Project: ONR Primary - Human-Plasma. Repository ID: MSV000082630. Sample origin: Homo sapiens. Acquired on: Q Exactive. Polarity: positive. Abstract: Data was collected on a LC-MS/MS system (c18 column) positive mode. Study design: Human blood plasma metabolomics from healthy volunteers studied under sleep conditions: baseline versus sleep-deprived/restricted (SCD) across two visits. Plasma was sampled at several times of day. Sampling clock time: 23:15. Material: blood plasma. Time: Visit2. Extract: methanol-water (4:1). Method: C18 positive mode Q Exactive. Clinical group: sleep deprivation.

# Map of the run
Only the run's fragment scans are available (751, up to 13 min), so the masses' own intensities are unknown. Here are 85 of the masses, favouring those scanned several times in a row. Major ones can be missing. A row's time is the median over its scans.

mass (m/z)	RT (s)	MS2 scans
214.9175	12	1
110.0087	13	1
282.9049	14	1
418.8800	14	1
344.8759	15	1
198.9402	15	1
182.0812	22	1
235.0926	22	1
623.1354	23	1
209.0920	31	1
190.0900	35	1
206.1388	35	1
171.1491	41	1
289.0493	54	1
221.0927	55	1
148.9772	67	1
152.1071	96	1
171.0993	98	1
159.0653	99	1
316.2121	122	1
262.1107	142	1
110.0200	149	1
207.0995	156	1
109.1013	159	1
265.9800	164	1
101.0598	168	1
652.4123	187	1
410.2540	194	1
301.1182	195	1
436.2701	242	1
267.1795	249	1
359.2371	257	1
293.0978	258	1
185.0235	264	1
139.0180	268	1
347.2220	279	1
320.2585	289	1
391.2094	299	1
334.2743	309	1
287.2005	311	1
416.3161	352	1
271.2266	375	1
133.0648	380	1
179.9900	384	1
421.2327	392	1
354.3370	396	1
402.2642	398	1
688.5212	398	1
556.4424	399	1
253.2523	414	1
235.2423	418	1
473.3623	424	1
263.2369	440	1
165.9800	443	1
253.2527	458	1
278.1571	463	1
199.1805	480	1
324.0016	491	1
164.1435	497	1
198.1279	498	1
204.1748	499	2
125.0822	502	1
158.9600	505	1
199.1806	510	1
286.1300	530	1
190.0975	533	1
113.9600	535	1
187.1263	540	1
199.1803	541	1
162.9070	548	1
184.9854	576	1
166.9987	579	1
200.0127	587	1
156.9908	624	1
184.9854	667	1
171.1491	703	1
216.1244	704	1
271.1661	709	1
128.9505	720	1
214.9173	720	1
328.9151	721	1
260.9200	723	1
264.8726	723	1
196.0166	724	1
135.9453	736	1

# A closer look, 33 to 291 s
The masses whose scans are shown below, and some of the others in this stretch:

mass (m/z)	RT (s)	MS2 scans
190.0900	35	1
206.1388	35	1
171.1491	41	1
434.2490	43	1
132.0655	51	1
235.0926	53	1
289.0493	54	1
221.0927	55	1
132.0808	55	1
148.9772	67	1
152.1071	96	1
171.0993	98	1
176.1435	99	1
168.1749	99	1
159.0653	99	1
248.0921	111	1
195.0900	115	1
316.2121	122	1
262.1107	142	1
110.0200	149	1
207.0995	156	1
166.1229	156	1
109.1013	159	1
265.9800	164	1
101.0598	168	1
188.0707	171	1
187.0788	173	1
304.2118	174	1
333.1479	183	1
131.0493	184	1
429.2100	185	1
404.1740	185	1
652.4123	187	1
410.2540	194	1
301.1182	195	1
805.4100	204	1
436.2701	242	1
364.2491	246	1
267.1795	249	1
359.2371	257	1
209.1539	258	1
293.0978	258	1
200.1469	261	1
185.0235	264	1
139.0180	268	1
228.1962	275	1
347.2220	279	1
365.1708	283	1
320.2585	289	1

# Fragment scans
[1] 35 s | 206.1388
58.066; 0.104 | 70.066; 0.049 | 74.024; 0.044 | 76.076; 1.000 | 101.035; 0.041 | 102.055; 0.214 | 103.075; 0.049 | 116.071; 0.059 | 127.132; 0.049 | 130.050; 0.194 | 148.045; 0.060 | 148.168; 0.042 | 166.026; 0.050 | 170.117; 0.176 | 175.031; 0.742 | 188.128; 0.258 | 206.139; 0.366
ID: C9H20NO4+; most likely C9H19NO4 as [M+H]+. No structure assigned. Confidence 0.99. Likely class: Fatty Acyls.
Peak assignments: 206.139 = precursor | 188.128 = C9H18NO3+ (H2O lost) | 170.117 = C9H16NO2+ (2 H2O lost) | 116.071 = C5H10NO2+ (C4H10O2 lost) | 103.075 = C5H11O2+ | 102.055 = C4H8NO2+ | 76.076 = C3H10NO+ | 74.024 = C2H4NO2+ | 70.066 = C4H8N+ | 58.066 = C3H8N+

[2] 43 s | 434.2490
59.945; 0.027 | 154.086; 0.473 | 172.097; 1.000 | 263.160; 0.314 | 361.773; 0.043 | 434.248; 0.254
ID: Low-mass fragments fit 172.097 C8H14NO3+, 154.086 C8H12NO2+. Formula: undetermined. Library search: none.

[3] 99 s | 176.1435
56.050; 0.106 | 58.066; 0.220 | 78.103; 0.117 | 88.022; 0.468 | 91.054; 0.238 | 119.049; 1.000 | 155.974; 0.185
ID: Low-mass fragments fit 91.054 C7H7+, 58.066 C3H8N+, 56.050 C3H6N+. Commonly read as 91.054 (benzyl or tropylium), though other structures fit. Formula: undetermined. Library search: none.

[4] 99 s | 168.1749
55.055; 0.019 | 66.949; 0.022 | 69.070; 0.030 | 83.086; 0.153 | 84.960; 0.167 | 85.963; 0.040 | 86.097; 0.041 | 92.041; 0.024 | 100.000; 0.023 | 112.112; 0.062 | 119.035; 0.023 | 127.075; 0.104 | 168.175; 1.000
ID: C11H22N+; most likely C11H21N as [M+H]+. No structure assigned.

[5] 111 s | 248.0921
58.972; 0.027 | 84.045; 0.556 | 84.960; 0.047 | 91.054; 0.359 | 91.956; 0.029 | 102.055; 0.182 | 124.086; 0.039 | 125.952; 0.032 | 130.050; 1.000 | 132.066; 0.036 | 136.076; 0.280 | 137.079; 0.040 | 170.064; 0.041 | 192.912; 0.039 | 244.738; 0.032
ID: Tentatively N-Phenylacetylglutamic acid, O=C(O)CCC(NC(=O)Cc1ccccc1)C(=O)O or a related isomer (C13H15NO5, [M+H-H2O]+). Confidence 0.62. Likely class: Carboxylic acids and derivatives.
Peak assignments: 136.076 = C8H10NO+ | 130.050 = C5H8NO3+ | 102.055 = C4H8NO2+ | 91.054 = C7H7+ | 84.045 = C4H6NO+
Ranked candidates for C13H15NO5 [M+H-H2O]+: 0.44 N-Phenylacetylglutamic acid, O=C(O)CCC(NC(=O)Cc1ccccc1)C(=O)O | 0.56 other

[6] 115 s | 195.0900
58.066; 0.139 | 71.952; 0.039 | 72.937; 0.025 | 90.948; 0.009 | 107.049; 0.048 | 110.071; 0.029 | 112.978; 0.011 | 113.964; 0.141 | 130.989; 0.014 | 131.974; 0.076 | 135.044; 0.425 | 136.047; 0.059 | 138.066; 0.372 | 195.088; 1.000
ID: Low-mass fragments fit 58.066 C3H8N+. Formula: undetermined. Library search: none.

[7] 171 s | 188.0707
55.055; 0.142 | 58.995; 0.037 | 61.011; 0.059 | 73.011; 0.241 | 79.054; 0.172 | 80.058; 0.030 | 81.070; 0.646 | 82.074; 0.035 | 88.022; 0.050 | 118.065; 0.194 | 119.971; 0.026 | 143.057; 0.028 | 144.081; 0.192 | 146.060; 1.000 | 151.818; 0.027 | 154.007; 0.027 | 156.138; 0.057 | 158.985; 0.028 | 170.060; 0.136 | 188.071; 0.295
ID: Composition C11H10NO2+; not identified further. Confidence 1.00.
Peak assignments: 188.071 = precursor | 170.060 = C11H8NO+ (H2O lost) | 146.060 = C9H8NO+ (C2H2O lost) | 144.081 = C10H10N+ (CO2 lost) | 118.065 = C8H8N+ (C3H2O2 lost) | 79.054 = C6H7+

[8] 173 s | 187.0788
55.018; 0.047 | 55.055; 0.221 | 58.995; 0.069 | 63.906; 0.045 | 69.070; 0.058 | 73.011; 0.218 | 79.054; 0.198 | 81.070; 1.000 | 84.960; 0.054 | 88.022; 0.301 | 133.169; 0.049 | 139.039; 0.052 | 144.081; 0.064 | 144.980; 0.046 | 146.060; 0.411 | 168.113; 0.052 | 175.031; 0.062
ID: Composition C9H15O2S+; not identified further. Another ion of the same compound would help confirm this. Confidence 0.98.
Peak assignments: 81.070 = C6H9+ | 79.054 = C6H7+ | 73.011 = C3H5S+ | 69.070 = C5H9+ | 58.995 = C2H3S+ | 55.055 = C4H7+ | 55.018 = C3H3O+

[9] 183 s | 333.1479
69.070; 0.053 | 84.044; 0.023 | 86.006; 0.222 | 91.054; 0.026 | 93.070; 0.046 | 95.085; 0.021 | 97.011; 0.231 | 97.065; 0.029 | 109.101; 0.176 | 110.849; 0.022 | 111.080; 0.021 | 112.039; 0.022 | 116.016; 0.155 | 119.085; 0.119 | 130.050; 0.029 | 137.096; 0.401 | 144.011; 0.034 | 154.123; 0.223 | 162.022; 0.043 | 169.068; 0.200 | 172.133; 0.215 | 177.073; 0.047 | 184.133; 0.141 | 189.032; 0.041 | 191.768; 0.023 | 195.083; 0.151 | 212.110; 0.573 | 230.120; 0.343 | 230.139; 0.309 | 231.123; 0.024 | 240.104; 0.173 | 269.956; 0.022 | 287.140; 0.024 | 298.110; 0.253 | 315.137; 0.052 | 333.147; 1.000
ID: C14H25N2O5S+; most likely C14H24N2O5S as [M+H]+. No structure assigned. Confidence 0.90. Likely class: Carboxylic acids and derivatives.
Peak assignments: 333.147 = precursor | 315.137 = C14H23N2O4S+ (H2O lost) | 240.104 = C12H18NO2S+ (C2H7NO3 lost) | 230.139 = C11H20NO4+ | 230.120 = C11H20NO2S+ | 212.110 = C11H18NOS+ | 195.083 = C11H15OS+ | 189.032 = C6H9N2O3S+ | 184.133 = C10H18NO2+ | 177.073 = C11H13S+ | 172.133 = C9H18NO2+ | 169.068 = C9H13OS+ | 162.022 = C5H8NO3S+ | 154.123 = C9H16NO+ | 144.011 = C5H6NO2S+ | 137.096 = C9H13O+ | 130.050 = C5H8NO3+ | 119.085 = C9H11+ | 116.016 = C4H6NOS+ | 109.101 = C8H13+ | 97.065 = C6H9O+ | 97.011 = C5H5S+ | 93.070 = C7H9+ | 91.054 = C7H7+ | 86.006 = C3H4NS+ | 84.044 = C4H6NO+ | 69.070 = C5H9+
Ranked candidates for C14H24N2O5S [M+H]+: 0.17 O=C(O)CCCCCCCC1NC(C(=O)NCC(=O)O)CS1 (in silico) | 0.83 other

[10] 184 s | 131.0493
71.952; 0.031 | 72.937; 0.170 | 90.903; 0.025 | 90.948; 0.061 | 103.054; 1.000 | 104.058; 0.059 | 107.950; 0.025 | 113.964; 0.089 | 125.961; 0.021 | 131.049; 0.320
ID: Composition C9H7O+; not identified further. Confidence 0.99.
Peak assignments: 131.049 = precursor | 103.054 = C8H7+ (CO lost)

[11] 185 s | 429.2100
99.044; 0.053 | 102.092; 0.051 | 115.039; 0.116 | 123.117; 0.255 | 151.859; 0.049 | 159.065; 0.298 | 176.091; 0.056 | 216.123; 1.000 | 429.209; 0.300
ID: Low-mass fragments fit 159.065 C7H11O4+, 123.117 C9H15+, 115.039 C5H7O3+, 102.092 C5H12NO+, 99.044 C5H7O2+. Formula: undetermined. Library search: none.

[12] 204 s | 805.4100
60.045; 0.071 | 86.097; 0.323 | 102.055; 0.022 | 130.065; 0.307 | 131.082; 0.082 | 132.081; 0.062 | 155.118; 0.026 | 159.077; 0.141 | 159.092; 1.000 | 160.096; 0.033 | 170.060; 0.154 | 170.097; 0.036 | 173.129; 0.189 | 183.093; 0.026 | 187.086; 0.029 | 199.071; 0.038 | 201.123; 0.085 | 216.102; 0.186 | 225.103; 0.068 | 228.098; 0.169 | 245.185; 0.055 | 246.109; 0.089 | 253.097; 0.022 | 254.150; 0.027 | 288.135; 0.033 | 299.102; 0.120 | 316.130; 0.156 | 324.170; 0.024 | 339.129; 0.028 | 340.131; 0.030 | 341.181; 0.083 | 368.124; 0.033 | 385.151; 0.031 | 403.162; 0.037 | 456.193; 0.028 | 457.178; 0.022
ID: Tentatively CC(C)CC(NC(=O)C(C)NC(=O)C(CO)NC(=O)C(CC(C)C)NC(=O)C(Cc1c[nH]c2ccccc12)NC(=O)C(CCC(=O)O)NC(=O)C(N)CO)C(=O)O or a related isomer (C37H56N8O12, [M+H]+). Confidence 0.51. Likely class: Polypeptides.
Peak assignments: 341.181 = C14H29O9+ | 299.102 = C16H15N2O4+ | 245.185 = C12H25N2O3+ | 225.103 = C14H13N2O+ | 216.102 = C13H14NO2+ | 201.123 = C9H17N2O3+ | 173.129 = C8H17N2O2+ | 170.060 = C11H8NO+ | 159.092 = C10H11N2+ | 159.077 = C6H11N2O3+ | 132.081 = C9H10N+ | 131.082 = C5H11N2O2+ | 130.065 = C9H8N+ | 86.097 = C5H12N+ | 60.045 = C2H6NO+

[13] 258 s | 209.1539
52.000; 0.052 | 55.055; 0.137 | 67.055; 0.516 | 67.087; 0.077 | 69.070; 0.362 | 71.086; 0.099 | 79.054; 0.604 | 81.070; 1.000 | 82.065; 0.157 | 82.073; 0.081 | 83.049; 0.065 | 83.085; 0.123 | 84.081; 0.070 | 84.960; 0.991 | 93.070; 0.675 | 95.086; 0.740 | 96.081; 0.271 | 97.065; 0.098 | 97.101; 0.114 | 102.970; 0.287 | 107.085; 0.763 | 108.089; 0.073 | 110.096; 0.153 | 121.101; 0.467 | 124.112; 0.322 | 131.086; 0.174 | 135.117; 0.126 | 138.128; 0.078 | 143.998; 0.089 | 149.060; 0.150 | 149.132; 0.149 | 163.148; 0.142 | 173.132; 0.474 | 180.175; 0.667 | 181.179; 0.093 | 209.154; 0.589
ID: Composition C13H21O2+; not identified further. Confidence 0.99.
Peak assignments: 209.154 = precursor | 173.132 = C13H17+ (2 H2O lost) | 163.148 = C12H19+ (CH2O2 lost) | 149.132 = C11H17+ (C2H4O2 lost) | 135.117 = C10H15+ (C3H6O2 lost) | 131.086 = C10H11+ | 121.101 = C9H13+ (C4H8O2 lost) | 107.085 = C8H11+ | 97.101 = C7H13+ | 97.065 = C6H9O+ | 95.086 = C7H11+ | 93.070 = C7H9+ | 83.085 = C6H11+ | 83.049 = C5H7O+ | 81.070 = C6H9+ | 79.054 = C6H7+ | 71.086 = C5H11+ | 69.070 = C5H9+ | 67.055 = C5H7+ | 55.055 = C4H7+

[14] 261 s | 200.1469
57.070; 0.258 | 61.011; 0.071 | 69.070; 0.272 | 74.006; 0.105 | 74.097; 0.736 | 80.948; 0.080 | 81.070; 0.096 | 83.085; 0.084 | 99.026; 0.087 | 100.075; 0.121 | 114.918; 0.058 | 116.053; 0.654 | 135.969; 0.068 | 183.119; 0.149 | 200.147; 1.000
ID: Composition C11H22NS+; not identified further. Confidence 0.99.
Peak assignments: 200.147 = precursor | 183.119 = C11H19S+ (NH3 lost) | 116.053 = C5H10NS+ (C6H12 lost) | 99.026 = C5H7S+ | 83.085 = C6H11+ | 81.070 = C6H9+ | 74.097 = C4H12N+ | 74.006 = C2H4NS+ | 69.070 = C5H9+ | 61.011 = C2H5S+ | 57.070 = C4H9+
Ranked candidates for C11H21NS [M+H]+: 0.06 S=C1CCCCCCCCCCN1 (in silico) | 0.05 1-isothiocyanatodecane, CCCCCCCCCCN=C=S | 0.89 other

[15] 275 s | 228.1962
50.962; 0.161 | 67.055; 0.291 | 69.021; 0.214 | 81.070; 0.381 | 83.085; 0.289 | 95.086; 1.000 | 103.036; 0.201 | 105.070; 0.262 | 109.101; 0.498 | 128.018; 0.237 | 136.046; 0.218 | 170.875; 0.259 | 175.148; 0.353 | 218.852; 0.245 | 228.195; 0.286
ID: Composition C13H26NO2+; not identified further. Confidence 1.00.
Peak assignments: 228.195 = precursor | 175.148 = C13H19+ (2 H2O + NH3 lost) | 109.101 = C8H13+ | 105.070 = C8H9+ | 95.086 = C7H11+ | 83.085 = C6H11+ | 81.070 = C6H9+ | 67.055 = C5H7+

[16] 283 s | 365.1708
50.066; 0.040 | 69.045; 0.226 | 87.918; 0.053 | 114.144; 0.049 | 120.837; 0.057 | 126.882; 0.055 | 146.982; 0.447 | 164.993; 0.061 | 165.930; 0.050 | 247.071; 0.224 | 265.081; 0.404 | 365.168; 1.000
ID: [M+Na]+ of C14H31O7P, probably bis(2-butoxyethyl) 2-hydroxyethyl phosphate, CCCCOCCOP(=O)(OCCO)OCCOCCCC. Confidence 0.70. Likely class: Organic phosphoric acids and derivatives.
Peak assignments: 365.168 = precursor | 265.081 = C8H19NaO6P+ | 247.071 = C8H17NaO5P+ | 164.993 = C2H7NaO5P+ | 146.982 = C2H5NaO4P+
Ranked candidates for C14H31O7P [M+Na]+: 0.70 bis(2-butoxyethyl) 2-hydroxyethyl phosphate, CCCCOCCOP(=O)(OCCO)OCCOCCCC | 0.30 other

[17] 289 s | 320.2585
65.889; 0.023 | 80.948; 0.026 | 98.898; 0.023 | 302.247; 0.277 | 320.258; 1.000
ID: Composition C20H34NO2+; not identified further. Confidence 0.99.
Peak assignments: 320.258 = precursor | 302.247 = C20H32NO+ (H2O lost)
Ranked candidates for C20H33NO2 [M+H]+: 0.08 CC(O)C1CCC2C3CCC4NC(=O)CCC4(C)C3CCC12C | 0.03 CC12CCCC1C1CCC3CC(=O)NC(CO)CC3(C)C1CC2 | 0.89 other

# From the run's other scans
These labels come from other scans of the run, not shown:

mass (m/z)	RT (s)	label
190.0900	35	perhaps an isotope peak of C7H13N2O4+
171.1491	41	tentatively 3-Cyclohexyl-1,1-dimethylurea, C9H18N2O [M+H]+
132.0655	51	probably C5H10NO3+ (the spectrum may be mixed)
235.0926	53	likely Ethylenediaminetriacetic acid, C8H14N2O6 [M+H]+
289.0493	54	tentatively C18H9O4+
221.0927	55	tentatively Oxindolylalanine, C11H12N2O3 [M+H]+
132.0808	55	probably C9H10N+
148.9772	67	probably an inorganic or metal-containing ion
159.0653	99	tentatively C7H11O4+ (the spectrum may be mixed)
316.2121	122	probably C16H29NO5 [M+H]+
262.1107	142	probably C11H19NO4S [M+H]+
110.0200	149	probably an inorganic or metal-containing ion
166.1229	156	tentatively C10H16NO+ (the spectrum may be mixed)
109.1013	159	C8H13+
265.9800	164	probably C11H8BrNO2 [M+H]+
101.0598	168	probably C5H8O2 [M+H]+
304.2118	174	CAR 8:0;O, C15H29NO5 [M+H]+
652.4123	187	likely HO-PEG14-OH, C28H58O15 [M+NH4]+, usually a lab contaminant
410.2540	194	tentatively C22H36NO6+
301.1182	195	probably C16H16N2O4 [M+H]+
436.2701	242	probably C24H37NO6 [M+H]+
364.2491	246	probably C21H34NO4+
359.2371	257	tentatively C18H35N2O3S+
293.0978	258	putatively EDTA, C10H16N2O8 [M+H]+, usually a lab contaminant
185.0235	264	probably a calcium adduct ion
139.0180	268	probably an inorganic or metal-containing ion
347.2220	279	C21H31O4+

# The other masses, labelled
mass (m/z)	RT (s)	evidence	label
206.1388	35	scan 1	probably C9H19NO4 [M+H]+
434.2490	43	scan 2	unknown
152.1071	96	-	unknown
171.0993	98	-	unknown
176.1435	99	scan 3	unknown
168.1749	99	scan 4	probably C11H21N [M+H]+
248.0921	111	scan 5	tentatively N-Phenylacetylglutamic acid or an isomer, C13H15NO5 [M+H-H2O]+
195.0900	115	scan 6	unknown
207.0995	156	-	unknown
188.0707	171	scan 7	C11H10NO2+
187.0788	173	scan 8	probably C9H15O2S+
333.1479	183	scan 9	probably C14H24N2O5S [M+H]+
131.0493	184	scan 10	C9H7O+
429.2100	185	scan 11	unknown
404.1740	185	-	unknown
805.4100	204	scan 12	tentatively CC(C)CC(NC(=O)C(C)NC(=O)C(CO)NC(=O)C(CC(C)C)NC(=O)C(Cc1c[nH]c2ccccc12)NC(=O)C(CCC(=O)O)NC(=O)C(N)CO)C(=O)O or an isomer, C37H56N8O12 [M+H]+
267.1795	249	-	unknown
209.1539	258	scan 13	C13H21O2+
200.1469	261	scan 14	C11H22NS+
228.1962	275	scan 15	C13H26NO2+
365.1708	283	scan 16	likely bis(2-butoxyethyl) 2-hydroxyethyl phosphate, C14H31O7P [M+Na]+, usually a lab contaminant
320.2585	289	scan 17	C20H34NO2+